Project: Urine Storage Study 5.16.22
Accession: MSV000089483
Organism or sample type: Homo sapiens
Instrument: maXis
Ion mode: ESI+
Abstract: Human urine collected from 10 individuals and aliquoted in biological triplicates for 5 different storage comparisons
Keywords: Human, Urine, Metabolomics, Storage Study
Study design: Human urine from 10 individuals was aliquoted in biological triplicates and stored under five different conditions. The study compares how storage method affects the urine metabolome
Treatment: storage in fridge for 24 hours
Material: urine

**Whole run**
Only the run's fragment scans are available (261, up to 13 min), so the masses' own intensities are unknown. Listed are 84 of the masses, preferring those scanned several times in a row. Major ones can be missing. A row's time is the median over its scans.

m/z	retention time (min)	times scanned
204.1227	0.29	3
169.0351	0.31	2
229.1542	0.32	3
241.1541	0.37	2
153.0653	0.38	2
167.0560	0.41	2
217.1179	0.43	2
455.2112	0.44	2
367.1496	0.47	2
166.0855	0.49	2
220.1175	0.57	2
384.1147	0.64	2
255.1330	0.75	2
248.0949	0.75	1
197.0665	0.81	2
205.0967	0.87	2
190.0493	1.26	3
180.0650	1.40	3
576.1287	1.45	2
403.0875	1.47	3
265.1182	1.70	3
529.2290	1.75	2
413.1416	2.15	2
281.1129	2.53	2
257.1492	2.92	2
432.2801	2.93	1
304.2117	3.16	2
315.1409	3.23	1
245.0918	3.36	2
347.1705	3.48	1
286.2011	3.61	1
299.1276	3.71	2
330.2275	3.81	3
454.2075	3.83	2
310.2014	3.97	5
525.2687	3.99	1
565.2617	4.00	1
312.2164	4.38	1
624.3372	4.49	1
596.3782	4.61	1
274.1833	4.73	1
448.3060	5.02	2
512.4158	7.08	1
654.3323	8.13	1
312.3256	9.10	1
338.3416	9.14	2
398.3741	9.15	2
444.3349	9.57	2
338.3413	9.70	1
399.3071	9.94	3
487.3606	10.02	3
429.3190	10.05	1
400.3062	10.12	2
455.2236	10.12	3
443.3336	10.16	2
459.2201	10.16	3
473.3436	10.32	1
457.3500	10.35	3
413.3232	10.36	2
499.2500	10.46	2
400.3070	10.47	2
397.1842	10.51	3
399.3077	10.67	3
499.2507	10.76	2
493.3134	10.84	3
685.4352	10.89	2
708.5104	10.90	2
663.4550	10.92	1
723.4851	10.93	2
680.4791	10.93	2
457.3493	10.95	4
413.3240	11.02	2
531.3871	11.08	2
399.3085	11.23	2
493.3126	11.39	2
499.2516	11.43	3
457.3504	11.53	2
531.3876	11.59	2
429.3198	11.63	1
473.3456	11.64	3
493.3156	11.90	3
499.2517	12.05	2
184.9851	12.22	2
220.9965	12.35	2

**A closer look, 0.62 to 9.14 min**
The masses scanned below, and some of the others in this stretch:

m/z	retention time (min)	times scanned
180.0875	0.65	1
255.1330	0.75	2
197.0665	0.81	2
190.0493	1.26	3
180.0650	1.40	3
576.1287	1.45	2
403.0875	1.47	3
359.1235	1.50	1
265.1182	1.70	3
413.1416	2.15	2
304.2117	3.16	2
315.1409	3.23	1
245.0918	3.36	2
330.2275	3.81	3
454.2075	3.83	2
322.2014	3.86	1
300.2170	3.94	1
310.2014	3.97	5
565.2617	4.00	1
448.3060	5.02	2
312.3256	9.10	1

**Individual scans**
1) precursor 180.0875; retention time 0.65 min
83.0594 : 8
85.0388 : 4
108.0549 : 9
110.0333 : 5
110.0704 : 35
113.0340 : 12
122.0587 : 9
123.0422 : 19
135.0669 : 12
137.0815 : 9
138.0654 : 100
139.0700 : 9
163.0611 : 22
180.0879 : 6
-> Likely formula C7H9N5O ([M+H]+, ion C7H10N5O+). Class: Imidazopyrimidines.
Annotated peaks:
- 83.0594: C4H7N2+ (loss of C3H3N3O)
- 85.0388: C3H5N2O+ (loss of C4H5N3)
- 108.0549: C5H6N3+ (loss of C2H4N2O)
- 110.0704: C5H8N3+ (loss of C2H2N2O)
- 123.0422: C5H5N3O+•
- 137.0815: C6H9N4+ (loss of HNCO)
- 138.0654: C6H8N3O+ (loss of CH2N2)
- 163.0611: C7H7N4O+ (loss of NH3)
- 180.0879: C7H10N5O+ (precursor)
Ranked candidates for C7H9N5O [M+H]+:
- 3,5-methylguanine, Cn1cnc2c(=O)nc(N)n(C)c21, p=0.09
- 2-amino-7,9-dimethyl-6-oxo-1H-purin-9-ium-1-ide, Cn1c[n+](C)c2nc(N)[n-]c(=O)c21, p=0.07
- other, p=0.84

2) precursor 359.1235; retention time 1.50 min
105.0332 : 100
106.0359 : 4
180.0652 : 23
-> Composition C18H19N2O6+; not identified further. Class: Benzene and substituted derivatives.
Annotated peaks:
- 105.0332: C7H5O+
- 180.0652: C9H10NO3+ (loss of C9H9NO3)

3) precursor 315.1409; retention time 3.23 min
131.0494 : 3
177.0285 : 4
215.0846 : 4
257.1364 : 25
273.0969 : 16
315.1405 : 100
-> Likely formula C13H24O7 ([M+Na]+, ion C13H24NaO7+). Class: Carboxylic acids and derivatives. Another ion of the same compound would help confirm this.
Annotated peaks:
- 131.0494: C9H7O+
- 315.1405: C13H24NaO7+ (precursor)

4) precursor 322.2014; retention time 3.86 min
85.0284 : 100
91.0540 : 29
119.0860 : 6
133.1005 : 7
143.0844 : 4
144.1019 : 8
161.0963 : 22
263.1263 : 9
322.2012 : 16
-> Composition C18H28NO4+; not identified further. Class: Fatty Acyls.
Annotated peaks:
- 85.0284: C4H5O2+
- 91.0540: C7H7+
- 133.1005: C10H13+ (loss of C8H15NO4)
- 143.0844: C11H11+ (loss of C7H17NO4)
- 144.1019: C7H14NO2+ (loss of C11H14O2)
- 161.0963: C11H13O+ (loss of C7H15NO3)
- 263.1263: C15H19O4+ (loss of C3H9N)
- 322.2012: C18H28NO4+ (precursor)

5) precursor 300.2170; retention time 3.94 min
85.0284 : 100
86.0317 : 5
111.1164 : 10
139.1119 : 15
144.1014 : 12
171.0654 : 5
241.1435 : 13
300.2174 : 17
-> acylcarnitine; CAR 9:1; C16H29NO4; [M+H]+. The chain is known only by its carbons and double bonds.
Annotated peaks:
- 85.0284: C4H5O2+
- 111.1164: C8H15+ (loss of C8H15NO4)
- 139.1119: C9H15O+ (loss of C7H15NO3)
- 144.1014: C7H14NO2+ (loss of C9H16O2)
- 171.0654: C8H11O4+ (loss of C8H19N)
- 241.1435: C13H21O4+ (loss of C3H9N)
- 300.2174: C16H30NO4+ (precursor)

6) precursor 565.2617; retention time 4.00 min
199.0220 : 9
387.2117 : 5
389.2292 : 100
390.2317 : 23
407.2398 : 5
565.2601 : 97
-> Likely formula C27H42O11 ([M+Na]+, ion C27H42NaO11+). Class: Steroids and steroid derivatives.
Annotated peaks:
- 199.0220: C8H7O6+
- 387.2117: C21H32NaO5+ (loss of C6H10O6)
- 565.2601: C27H42NaO11+ (precursor)
Ranked candidates for C27H42O11 [M+Na]+:
- Cortolone-3-glucuronide, CC12CC(OC3OC(C(=O)O)C(O)C(O)C3O)CCC1CCC1C2C(=O)CC2(C)C1CCC2(O)C(O)CO, p=0.21
- CC12CCC(O)CC1CCC1C2C(O)CC2(C)C1CCC2(O)C(=O)COC1OC(C(=O)O)C(O)C(O)C1O, p=0.11
- CC12CCC(OC3OC(C(=O)O)C(O)C(O)C3O)CC1CCC1C2C(O)CC2(C)C1CCC2(O)C(=O)CO, p=0.08
- CC12CC(=O)C(OC3OC(C(=O)O)C(O)C(O)C3O)CC1CCC1C2C(O)CC2(C)C1CCC2(O)CCO, p=0.05
- other, p=0.55

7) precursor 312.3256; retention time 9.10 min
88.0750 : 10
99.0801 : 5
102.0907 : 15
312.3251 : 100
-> Likely formula C20H41NO ([M+H]+, ion C20H42NO+).
Annotated peaks:
- 88.0750: C4H10NO+
- 99.0801: C6H11O+
- 102.0907: C5H12NO+
- 312.3251: C20H42NO+ (precursor)
Ranked candidates for C20H41NO [M+H]+:
- 4-hexadecylmorpholine, CCCCCCCCCCCCCCCCN1CCOCC1, p=0.40
- 2-hexadecyloxazinane, CCCCCCCCCCCCCCCCN1CCCCO1, p=0.09
- Icosanamide, CCCCCCCCCCCCCCCCCCCC(N)=O, p=0.06
- other, p=0.45

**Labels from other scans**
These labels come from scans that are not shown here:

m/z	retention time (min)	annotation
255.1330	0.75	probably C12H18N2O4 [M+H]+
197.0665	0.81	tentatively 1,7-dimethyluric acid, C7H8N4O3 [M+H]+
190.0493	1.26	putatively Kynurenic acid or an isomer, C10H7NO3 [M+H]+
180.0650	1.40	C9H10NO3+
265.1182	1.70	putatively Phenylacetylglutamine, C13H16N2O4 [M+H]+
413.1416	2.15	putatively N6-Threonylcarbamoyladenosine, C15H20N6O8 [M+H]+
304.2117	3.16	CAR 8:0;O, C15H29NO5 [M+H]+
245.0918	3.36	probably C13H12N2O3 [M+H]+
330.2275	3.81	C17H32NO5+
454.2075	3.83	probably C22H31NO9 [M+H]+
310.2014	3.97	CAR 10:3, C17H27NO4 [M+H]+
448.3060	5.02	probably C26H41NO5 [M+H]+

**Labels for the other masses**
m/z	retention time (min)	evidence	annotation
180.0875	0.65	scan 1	probably C7H9N5O [M+H]+
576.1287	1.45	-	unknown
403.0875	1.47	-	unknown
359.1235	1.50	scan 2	C18H19N2O6+
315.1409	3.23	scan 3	probably C13H24O7 [M+Na]+
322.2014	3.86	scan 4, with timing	C18H28NO4+, though it may just be [M+Na]+ of the molecule that gives 300.2170 (CAR 9:1)
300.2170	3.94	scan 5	CAR 9:1, C16H29NO4 [M+H]+
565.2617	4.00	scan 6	probably C27H42O11 [M+Na]+
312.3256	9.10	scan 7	probably C20H41NO [M+H]+